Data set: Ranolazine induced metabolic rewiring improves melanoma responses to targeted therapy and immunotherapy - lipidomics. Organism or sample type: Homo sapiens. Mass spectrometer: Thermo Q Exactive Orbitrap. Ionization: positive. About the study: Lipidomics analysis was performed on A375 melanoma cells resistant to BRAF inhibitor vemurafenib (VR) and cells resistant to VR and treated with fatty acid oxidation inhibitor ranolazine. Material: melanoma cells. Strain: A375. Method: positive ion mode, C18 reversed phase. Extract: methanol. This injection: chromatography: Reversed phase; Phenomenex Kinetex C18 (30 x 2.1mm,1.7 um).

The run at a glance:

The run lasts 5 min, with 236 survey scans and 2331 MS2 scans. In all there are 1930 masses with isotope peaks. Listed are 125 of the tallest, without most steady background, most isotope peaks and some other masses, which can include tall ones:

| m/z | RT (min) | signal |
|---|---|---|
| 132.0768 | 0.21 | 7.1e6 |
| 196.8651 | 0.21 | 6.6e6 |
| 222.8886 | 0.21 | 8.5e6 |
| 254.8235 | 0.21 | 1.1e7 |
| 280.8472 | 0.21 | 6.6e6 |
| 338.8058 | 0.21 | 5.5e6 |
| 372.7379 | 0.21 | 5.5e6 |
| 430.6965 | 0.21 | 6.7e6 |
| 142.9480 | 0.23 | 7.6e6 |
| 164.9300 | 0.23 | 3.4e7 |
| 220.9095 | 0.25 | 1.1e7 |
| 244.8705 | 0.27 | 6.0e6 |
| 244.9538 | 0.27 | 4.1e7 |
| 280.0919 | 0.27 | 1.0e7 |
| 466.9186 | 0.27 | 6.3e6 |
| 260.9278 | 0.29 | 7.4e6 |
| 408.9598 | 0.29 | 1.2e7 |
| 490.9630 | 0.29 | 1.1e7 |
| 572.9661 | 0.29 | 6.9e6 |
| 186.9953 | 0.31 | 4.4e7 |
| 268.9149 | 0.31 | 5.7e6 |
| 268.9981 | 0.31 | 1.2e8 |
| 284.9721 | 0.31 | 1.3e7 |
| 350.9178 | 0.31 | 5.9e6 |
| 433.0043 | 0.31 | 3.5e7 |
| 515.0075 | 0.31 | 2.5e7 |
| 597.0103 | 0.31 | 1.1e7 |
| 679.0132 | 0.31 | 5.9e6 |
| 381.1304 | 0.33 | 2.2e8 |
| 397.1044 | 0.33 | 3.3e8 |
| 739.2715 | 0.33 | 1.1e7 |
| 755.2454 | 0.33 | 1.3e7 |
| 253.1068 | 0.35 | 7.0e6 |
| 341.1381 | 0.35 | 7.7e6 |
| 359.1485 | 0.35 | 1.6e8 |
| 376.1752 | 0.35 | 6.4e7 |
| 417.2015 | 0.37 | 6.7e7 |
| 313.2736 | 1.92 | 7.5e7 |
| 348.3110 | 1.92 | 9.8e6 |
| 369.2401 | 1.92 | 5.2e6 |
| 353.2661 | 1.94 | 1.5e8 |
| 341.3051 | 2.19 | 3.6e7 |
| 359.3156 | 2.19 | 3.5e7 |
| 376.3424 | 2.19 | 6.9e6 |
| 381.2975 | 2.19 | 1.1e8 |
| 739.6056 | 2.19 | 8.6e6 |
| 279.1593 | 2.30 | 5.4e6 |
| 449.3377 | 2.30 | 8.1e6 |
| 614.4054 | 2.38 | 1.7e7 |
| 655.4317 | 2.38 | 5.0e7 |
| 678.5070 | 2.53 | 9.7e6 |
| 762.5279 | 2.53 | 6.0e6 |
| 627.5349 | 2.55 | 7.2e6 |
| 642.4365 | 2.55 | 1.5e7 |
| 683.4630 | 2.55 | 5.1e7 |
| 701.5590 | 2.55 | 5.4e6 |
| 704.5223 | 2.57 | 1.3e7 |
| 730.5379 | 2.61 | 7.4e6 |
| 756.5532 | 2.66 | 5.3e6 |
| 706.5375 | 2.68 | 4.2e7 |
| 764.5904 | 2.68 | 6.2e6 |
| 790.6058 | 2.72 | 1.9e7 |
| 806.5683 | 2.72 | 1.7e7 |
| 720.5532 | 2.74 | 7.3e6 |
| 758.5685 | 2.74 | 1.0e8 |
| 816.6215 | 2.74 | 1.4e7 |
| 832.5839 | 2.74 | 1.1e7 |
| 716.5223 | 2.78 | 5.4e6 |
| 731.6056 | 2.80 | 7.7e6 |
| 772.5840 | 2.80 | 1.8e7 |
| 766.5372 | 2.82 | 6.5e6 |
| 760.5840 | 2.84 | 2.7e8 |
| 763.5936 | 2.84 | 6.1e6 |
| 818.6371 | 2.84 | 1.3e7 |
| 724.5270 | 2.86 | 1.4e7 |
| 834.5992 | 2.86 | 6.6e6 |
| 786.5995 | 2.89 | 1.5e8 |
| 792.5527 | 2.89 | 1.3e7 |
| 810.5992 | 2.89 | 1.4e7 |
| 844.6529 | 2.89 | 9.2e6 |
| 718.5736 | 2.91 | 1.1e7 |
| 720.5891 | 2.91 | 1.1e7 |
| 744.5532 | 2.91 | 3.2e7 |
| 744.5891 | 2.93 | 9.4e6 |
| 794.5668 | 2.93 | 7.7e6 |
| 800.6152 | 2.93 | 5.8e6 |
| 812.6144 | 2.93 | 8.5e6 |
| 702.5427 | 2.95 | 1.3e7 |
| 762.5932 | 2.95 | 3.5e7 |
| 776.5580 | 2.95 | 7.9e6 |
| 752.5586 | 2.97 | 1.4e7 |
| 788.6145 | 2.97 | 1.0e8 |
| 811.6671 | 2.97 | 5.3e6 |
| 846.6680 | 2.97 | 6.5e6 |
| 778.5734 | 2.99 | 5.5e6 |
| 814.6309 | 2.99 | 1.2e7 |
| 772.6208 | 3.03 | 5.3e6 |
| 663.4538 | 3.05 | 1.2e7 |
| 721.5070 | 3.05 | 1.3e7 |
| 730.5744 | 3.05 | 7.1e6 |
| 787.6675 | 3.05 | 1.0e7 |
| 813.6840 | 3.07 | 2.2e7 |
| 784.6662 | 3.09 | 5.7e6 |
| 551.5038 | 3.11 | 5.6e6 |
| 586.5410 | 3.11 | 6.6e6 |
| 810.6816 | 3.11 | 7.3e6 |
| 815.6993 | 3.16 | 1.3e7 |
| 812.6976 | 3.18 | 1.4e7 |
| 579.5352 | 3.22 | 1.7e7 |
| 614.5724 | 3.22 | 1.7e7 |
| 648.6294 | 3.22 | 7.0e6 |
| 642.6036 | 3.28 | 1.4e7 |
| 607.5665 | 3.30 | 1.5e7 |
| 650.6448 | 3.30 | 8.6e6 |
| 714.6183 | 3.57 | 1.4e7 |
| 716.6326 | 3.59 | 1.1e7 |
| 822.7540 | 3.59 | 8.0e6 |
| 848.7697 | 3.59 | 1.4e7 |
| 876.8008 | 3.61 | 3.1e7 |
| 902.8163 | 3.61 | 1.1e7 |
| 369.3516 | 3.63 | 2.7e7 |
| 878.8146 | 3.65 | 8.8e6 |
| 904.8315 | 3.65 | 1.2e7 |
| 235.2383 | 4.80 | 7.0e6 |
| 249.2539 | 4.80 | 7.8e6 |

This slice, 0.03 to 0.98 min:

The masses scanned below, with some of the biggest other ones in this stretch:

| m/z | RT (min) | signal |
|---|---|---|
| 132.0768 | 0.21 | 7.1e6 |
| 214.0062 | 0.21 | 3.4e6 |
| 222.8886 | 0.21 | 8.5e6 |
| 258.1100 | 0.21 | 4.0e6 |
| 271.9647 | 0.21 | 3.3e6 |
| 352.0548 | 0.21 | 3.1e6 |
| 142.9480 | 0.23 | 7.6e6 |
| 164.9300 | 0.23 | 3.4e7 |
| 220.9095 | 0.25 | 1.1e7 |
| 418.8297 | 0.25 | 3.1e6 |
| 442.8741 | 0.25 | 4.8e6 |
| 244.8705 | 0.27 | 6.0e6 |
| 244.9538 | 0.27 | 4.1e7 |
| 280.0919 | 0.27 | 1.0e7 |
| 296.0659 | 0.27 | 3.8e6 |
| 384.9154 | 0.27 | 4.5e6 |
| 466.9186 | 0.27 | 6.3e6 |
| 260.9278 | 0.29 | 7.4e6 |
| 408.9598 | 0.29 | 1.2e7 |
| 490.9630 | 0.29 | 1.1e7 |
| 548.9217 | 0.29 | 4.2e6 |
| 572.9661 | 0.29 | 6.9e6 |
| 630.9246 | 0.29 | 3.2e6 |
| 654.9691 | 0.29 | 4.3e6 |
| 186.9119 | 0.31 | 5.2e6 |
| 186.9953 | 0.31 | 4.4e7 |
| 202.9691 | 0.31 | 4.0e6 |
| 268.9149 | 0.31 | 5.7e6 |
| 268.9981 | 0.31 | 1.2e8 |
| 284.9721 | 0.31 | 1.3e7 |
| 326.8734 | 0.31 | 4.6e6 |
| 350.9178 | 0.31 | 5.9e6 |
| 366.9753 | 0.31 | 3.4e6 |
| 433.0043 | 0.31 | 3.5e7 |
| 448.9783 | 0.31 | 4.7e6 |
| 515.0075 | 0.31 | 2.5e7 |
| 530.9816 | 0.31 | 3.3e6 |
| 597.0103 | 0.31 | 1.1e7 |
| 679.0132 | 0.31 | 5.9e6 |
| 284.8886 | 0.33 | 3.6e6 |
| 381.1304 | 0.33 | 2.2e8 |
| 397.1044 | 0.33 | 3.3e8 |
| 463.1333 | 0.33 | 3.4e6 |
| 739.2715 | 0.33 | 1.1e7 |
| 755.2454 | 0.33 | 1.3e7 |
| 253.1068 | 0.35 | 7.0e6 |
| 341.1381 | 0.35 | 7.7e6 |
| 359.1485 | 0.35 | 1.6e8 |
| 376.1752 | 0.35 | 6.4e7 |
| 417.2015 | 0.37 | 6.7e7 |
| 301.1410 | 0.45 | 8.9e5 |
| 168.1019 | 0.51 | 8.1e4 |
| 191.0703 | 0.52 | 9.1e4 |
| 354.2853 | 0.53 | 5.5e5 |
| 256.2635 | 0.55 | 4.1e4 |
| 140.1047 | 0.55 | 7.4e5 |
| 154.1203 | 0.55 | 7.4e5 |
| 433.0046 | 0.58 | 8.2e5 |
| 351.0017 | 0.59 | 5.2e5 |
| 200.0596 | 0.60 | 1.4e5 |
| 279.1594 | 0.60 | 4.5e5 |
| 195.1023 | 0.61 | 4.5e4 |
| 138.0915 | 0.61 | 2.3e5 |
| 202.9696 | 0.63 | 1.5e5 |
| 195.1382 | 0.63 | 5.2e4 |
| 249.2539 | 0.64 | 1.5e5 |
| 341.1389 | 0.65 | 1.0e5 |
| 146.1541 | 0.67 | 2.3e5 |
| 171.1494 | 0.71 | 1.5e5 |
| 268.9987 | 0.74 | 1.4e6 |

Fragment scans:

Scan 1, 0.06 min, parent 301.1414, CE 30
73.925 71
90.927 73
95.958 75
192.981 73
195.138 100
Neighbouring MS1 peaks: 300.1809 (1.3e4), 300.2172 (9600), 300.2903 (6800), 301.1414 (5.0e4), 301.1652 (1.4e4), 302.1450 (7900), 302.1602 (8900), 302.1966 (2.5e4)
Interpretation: Best ion formula, uncertain: C16H22NaO4+. Much of the strong signal is not assigned to this ion.

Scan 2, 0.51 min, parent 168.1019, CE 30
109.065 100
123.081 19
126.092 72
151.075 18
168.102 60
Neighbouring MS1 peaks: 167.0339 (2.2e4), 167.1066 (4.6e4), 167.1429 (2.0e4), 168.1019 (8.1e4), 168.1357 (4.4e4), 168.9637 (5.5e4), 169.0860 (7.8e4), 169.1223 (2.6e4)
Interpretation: Ion C9H14NO2+, likely [M+H]+ of C9H13NO2; structure open.
Chance of each structure: Azaspirodecanedione, O=C1CC2(CCCC2)CC(=O)N1 as [M+H]+, p=0.48; p-Tolyl acetate, CC(=O)Oc1ccc(C)cc1 as [M+NH4]+, p=0.12; o-Tolyl acetate, CC(=O)Oc1ccccc1C as [M+NH4]+, p=0.04; none of these, p=0.36
Peak assignments: 109.065: C7H9O+ loss of C2H5NO; 123.081: C8H11O+ loss of CH3NO; 126.092: C7H12NO+ loss of C2H2O; 151.075: C9H11O2+ loss of NH3; 168.102: precursor

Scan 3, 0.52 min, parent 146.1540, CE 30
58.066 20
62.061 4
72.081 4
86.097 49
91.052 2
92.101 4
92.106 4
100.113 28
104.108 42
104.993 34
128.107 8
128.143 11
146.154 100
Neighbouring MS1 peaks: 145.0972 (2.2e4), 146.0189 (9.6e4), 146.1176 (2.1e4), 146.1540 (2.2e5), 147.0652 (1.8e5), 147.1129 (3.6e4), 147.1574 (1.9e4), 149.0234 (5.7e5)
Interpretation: Ion C8H20NO+, likely [M+H]+ of C8H19NO; structure open. Likely class: Organonitrogen compounds.
Chance of each structure for C8H19NO [M+H]+: N-ethyl-N-propylpropan-1-amine oxide, CCC[N+]([O-])(CC)CCC, p=0.31; CCCC[N+](C)([O-])CCC (in silico), p=0.06; none of these, p=0.63
Peak assignments: 58.066: C3H8N+ loss of C5H12O; 62.061: C2H8NO+ loss of C6H12; 72.081: C4H10N+ loss of C4H10O; 86.097: C5H12N+ loss of C3H8O; 100.113: C6H14N+ loss of C2H6O; 104.108: C5H14NO+ loss of C3H6; 128.143: C8H18N+ loss of H2O; 146.154: precursor

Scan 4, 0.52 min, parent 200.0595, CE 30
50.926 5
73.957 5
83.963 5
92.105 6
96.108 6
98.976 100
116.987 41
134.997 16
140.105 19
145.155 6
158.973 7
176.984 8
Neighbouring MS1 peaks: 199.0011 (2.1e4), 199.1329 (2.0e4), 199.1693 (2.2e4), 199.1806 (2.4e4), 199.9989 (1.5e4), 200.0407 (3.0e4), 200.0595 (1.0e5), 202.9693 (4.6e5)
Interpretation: Reads as calcium adduct ion (CaC7H14NO3+).

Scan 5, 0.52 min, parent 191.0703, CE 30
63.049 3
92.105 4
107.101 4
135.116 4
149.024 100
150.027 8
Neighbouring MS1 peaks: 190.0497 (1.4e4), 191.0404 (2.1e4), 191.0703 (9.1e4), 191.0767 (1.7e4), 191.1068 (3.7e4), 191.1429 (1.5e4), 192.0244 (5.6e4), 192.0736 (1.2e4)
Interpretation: Composition C11H11O3+; not identified further. This scan alone may not settle the call. The spectrum may be mixed.
Chance of each structure for C11H12O4 [M+H-H2O]+: 2-propoxycarbonylbenzoic acid, CCCOC(=O)c1ccccc1C(=O)O, p=0.36; none of these, p=0.64
Peak assignments: 149.024: C8H5O3+ loss of C3H6

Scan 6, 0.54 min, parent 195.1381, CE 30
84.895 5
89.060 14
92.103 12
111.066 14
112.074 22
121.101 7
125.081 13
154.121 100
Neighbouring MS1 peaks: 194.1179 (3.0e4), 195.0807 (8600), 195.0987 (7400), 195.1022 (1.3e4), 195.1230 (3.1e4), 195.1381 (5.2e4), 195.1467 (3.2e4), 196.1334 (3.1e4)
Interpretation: Best ion formula, uncertain: C12H19O2+. Much of the strong signal is not assigned to this ion. The spectrum may be mixed.

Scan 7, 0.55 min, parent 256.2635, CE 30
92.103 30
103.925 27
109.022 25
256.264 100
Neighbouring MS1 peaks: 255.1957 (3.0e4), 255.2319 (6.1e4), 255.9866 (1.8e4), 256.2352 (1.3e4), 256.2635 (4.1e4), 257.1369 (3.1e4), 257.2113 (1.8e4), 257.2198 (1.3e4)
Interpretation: Best ion formula, uncertain: C16H34NO+. The spectrum may be mixed.

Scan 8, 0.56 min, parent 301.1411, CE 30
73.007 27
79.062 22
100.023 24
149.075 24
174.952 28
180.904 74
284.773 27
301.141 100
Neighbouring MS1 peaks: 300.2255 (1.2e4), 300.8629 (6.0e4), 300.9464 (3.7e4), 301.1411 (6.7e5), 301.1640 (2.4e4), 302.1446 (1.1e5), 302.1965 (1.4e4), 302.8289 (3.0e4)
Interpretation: Composition C16H22NaO4+; not identified further. Another ion of the same compound would help confirm this. Much of the strong signal is not assigned to this ion.

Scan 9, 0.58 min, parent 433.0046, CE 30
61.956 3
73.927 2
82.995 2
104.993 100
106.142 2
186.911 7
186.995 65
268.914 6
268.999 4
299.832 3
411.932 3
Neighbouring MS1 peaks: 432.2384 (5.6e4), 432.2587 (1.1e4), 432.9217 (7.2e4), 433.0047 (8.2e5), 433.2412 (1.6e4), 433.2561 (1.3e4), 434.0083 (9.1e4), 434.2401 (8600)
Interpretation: Reads as salt cluster ion (C10H15O10Na6+).

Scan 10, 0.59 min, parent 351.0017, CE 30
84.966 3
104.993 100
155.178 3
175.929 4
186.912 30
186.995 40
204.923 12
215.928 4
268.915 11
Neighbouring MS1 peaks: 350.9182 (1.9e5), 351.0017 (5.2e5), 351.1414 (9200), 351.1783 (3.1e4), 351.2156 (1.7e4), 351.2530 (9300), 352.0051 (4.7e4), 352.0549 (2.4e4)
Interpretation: Reads as salt cluster ion (C8H12O8Na5+).

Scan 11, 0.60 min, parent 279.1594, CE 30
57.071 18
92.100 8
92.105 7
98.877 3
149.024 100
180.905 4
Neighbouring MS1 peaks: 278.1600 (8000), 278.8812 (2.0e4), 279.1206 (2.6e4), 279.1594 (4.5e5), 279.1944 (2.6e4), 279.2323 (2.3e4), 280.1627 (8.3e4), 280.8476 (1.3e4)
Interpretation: Tentatively Dibutyl phthalate, CCCCOC(=O)c1ccccc1C(=O)OCCCC or a related isomer (C16H22O4, [M+H]+). Likely class: Benzene and substituted derivatives.
Peak assignments: 57.071: C4H9+; 149.024: C8H5O3+

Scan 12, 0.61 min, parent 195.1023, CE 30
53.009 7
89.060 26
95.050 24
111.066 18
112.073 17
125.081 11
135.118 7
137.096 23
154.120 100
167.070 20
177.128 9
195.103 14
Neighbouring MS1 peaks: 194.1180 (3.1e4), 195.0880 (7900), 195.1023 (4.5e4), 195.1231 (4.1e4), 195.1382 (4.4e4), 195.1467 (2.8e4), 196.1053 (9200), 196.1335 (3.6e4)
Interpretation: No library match. No confident formula. Low-mass fragments fit 135.118 C10H15+, 95.050 C6H7O+, 89.060 C4H9O2+. Often a marker: 89.060 (polyethylene glycol unit); isomers are possible. The spectrum may be mixed.

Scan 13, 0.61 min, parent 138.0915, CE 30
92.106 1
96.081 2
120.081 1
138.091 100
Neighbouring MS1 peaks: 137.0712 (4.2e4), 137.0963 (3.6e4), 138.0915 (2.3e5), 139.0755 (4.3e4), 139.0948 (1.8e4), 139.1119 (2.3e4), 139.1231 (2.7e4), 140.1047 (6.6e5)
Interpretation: Ion C8H12NO+, likely [M+H]+ of C8H11NO; structure open.
Peak assignments: 96.081: C6H10N+ loss of C2H2O; 120.081: C8H10N+ loss of H2O; 138.091: precursor

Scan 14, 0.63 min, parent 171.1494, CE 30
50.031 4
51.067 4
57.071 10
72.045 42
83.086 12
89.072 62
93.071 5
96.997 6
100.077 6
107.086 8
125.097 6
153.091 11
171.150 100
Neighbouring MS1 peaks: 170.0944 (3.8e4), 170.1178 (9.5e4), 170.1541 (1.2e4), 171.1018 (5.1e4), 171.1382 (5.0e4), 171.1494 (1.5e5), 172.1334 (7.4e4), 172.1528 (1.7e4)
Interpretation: [M+H]+ of C9H18N2O; best candidate, uncertain: 3-Cyclohexyl-1,1-dimethylurea, CN(C)C(=O)NC1CCCCC1.
Chance of each structure for C9H18N2O [M+H]+: 3-Cyclohexyl-1,1-dimethylurea, CN(C)C(=O)NC1CCCCC1, p=0.63; none of these, p=0.37
Peak assignments: 57.071: C4H9+; 72.045: C3H6NO+ loss of C6H13N; 83.086: C6H11+ loss of C3H8N2O; 89.072: C3H9N2O+ loss of C6H10; 93.071: C7H9+; 100.077: C5H10NO+ loss of C4H9N; 107.086: C8H11+; 125.097: C8H13O+ loss of CH6N2; 171.150: precursor

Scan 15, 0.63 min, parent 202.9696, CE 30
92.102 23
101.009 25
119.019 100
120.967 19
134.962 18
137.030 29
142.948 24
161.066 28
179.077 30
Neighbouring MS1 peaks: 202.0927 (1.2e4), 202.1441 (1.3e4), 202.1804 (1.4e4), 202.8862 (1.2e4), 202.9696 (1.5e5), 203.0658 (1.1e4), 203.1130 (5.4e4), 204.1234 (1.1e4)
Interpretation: Likely inorganic or metal-containing ion. This scan alone may not settle the call.

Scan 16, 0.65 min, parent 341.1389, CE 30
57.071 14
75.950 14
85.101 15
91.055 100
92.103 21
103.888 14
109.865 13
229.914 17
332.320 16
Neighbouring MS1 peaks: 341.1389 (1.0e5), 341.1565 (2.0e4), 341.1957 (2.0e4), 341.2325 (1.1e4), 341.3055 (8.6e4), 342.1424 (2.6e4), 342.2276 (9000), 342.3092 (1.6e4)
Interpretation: Best ion formula, uncertain: C20H21O5+. This scan alone may not settle the call. The spectrum may be mixed.
Peak assignments: 57.071: C4H9+; 85.101: C6H13+; 91.055: C7H7+

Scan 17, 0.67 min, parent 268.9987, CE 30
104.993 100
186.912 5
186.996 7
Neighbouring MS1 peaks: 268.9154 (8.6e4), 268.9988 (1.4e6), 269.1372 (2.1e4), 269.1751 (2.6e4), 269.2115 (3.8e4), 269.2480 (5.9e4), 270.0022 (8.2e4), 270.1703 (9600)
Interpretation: Reads as salt cluster ion (C6H9O6Na4+). This scan alone may not settle the call.

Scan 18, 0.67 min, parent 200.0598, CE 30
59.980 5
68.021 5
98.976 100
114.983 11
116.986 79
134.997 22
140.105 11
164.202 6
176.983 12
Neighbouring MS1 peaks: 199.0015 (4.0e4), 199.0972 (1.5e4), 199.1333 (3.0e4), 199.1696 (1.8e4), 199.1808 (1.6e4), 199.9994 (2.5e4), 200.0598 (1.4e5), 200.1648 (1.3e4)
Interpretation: Reads as calcium adduct ion (CaC7H14NO3+).

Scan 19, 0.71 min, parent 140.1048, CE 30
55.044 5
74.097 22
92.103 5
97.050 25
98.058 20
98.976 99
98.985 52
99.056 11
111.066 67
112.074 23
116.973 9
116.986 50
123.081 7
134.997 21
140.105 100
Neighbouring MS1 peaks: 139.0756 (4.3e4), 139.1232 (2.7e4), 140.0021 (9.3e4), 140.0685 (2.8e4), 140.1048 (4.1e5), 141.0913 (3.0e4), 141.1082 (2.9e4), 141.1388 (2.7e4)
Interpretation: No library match. No confident formula. Precursor loses C2H4 to 112.074, C3H6 to 98.058. Low-mass fragments fit 74.097 C4H12N+.

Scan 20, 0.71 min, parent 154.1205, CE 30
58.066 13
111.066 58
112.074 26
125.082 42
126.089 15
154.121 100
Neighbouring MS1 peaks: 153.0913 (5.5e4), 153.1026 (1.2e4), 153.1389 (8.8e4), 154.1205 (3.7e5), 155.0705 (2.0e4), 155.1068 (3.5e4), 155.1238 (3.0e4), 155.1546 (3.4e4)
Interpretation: Best ion formula, uncertain: C7H17NNaO+.
Chance of each structure for C7H17NO [M+Na]+: N,N-diethylpropan-2-amine oxide, CC[N+]([O-])(CC)C(C)C, p=0.27; N,N-diethylpropan-1-amine oxide, CCC[N+]([O-])(CC)CC (in silico), p=0.07; none of these, p=0.66
Peak assignments: 58.066: C3H8N+ loss of C4H9NaO; 112.074: C4H11NNaO+ loss of C3H6; 126.089: C5H13NNaO+ loss of C2H4; 154.121: precursor

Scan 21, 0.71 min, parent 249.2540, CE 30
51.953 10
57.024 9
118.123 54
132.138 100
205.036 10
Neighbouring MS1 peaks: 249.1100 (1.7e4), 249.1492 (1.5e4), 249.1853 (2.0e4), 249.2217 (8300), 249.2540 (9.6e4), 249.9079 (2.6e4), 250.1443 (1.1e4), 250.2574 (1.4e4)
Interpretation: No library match. No confident formula. Low-mass fragments fit 132.138 C7H18NO+, 118.123 C6H16NO+.

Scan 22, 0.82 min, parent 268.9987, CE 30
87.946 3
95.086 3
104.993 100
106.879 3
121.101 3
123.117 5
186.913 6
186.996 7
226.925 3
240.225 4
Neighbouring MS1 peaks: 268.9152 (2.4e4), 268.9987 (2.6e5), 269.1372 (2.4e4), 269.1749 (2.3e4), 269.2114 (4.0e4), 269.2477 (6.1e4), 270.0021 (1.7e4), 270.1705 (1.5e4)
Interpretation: Reads as salt cluster ion (C6H9O6Na4+).

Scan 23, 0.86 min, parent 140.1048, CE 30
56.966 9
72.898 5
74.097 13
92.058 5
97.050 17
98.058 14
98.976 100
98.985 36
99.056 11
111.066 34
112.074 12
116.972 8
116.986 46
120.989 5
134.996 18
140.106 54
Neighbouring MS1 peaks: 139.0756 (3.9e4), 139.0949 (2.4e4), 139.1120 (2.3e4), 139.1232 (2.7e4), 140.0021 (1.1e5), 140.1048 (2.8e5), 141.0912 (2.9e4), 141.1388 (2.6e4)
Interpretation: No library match. No confident formula. Precursor loses C2H4 to 112.074, C3H6 to 98.058. Low-mass fragments fit 74.097 C4H12N+.

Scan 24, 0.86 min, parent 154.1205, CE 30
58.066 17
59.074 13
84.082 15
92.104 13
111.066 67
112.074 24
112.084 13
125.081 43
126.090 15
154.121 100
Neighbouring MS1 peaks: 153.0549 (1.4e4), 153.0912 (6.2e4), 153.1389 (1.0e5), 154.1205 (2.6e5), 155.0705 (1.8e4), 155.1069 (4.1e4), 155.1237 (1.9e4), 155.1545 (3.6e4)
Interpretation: Best ion formula, uncertain: C7H17NNaO+. This scan alone may not settle the call.
Chance of each structure for C7H17NO [M+Na]+: N,N-diethylpropan-2-amine oxide, CC[N+]([O-])(CC)C(C)C, p=0.18; N,N-diethylpropan-1-amine oxide, CCC[N+]([O-])(CC)CC (in silico), p=0.05; none of these, p=0.77
Peak assignments: 58.066: C3H8N+ loss of C4H9NaO; 84.082: C5H10N+; 112.074: C4H11NNaO+ loss of C3H6; 126.090: C5H13NNaO+ loss of C2H4; 154.121: precursor

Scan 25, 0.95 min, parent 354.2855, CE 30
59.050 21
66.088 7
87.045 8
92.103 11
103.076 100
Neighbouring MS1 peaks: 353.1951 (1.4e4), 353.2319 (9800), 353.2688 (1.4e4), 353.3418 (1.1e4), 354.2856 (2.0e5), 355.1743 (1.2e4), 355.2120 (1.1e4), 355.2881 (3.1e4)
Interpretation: Best ion formula, uncertain: C17H40NO6+. Likely class: Organooxygen compounds. This scan alone may not settle the call.
Chance of each structure for C17H36O6 [M+NH4]+: CCCCCCOCCOCCOCCOCCOCCOC, p=0.14; none of these, p=0.86
Peak assignments: 59.050: C3H7O+; 87.045: C4H7O2+; 103.076: C5H11O2+

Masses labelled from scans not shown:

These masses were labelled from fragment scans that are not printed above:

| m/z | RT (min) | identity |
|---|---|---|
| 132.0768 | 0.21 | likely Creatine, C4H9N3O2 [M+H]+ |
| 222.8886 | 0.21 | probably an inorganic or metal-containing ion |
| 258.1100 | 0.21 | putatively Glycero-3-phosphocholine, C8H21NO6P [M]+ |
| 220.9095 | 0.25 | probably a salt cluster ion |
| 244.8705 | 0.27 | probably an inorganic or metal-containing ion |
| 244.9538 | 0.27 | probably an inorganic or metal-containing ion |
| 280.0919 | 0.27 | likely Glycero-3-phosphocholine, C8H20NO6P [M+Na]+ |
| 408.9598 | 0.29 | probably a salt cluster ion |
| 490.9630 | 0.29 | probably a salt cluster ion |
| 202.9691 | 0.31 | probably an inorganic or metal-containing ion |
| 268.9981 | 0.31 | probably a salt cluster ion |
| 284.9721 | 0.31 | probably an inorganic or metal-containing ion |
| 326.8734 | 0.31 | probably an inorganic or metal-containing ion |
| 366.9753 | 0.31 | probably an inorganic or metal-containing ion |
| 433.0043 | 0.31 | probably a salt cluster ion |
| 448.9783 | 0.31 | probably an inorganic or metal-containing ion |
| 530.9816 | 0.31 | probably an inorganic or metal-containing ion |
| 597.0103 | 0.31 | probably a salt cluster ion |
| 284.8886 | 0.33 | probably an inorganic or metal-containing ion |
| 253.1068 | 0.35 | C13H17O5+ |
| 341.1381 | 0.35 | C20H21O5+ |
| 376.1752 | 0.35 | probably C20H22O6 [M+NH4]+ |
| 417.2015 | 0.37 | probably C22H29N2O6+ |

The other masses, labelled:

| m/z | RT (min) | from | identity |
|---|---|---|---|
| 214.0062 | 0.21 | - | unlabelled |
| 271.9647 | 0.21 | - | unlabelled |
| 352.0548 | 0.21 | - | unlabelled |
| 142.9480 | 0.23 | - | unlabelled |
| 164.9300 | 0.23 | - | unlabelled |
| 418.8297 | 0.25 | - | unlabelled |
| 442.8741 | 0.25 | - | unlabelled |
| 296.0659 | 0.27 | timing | probably [M+K]+ of the molecule that gives 280.0919 (likely Glycero-3-phosphocholine) |
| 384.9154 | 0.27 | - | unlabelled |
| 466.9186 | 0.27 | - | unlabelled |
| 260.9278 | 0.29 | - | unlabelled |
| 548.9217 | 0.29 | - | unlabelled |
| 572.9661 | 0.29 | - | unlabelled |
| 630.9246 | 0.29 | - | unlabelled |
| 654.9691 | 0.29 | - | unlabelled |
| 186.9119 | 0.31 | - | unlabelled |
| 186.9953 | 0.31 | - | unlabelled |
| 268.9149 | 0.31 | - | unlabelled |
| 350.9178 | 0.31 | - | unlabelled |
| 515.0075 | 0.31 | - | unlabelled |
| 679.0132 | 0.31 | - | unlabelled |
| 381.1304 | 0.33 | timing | probably [M+Na]+ of the molecule that gives 376.1752 (C20H22O6) |
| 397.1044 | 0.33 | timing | probably [M+K]+ of the molecule that gives 376.1752 (C20H22O6) |
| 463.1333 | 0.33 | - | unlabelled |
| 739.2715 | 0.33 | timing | probably [2M+Na]+ of the molecule that gives 376.1752 (C20H22O6) |
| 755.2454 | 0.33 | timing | probably [2M+K]+ of the molecule that gives 376.1752 (C20H22O6) |
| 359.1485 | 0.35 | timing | probably [M+H]+ of the molecule that gives 376.1752 (C20H22O6) |
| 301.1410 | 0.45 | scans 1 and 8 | tentatively C16H22NaO4+ (the spectrum may be mixed) |
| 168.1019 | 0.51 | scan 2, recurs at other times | probably C9H13NO2 [M+H]+ (perhaps background, or a peak's tail) |
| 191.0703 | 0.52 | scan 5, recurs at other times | probably C11H11O3+ (the spectrum may be mixed) (perhaps background, or a peak's tail) |
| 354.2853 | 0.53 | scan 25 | tentatively C17H40NO6+ |
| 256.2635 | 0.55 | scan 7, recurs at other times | tentatively C16H34NO+ (the spectrum may be mixed) (perhaps background, or a peak's tail) |
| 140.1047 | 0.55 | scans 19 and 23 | unlabelled |
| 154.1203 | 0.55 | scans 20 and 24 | tentatively C7H17NNaO+ |
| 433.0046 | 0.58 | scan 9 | probably a salt cluster ion |
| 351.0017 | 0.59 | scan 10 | probably a salt cluster ion |
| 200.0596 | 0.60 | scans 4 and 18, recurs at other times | probably a calcium adduct ion (perhaps background, or a peak's tail) |
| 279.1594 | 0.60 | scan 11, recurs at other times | tentatively Dibutyl phthalate or an isomer, C16H22O4 [M+H]+, usually a lab contaminant (perhaps background, or a peak's tail) |
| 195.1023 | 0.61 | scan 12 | unlabelled |
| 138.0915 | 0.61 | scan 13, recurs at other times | probably C8H11NO [M+H]+ (perhaps background, or a peak's tail) |
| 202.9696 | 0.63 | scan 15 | probably an inorganic or metal-containing ion |
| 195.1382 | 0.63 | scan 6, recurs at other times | tentatively C12H19O2+ (the spectrum may be mixed) (perhaps background, or a peak's tail) |
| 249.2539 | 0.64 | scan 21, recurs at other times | unlabelled (perhaps background, or a peak's tail) |
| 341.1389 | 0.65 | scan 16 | tentatively C20H21O5+ (the spectrum may be mixed) |
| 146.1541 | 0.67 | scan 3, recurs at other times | probably C8H19NO [M+H]+ (perhaps background, or a peak's tail) |
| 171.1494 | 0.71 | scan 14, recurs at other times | tentatively 3-Cyclohexyl-1,1-dimethylurea, C9H18N2O [M+H]+ (perhaps background, or a peak's tail) |
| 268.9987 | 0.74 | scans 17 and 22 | probably a salt cluster ion |

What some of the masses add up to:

- At 0.27 min, 2 masses probably come from one molecule, likely Glycero-3-phosphocholine (C8H20NO6P): 280.0919 [M+Na]+ and 296.0659 [M+K]+.
- At 0.35 min, 6 masses probably come from one molecule, C20H22O6: 376.1752 [M+NH4]+, 359.1485 [M+H]+, 381.1304 [M+Na]+, 397.1044 [M+K]+, 739.2715 [2M+Na]+ and 755.2454 [2M+K]+.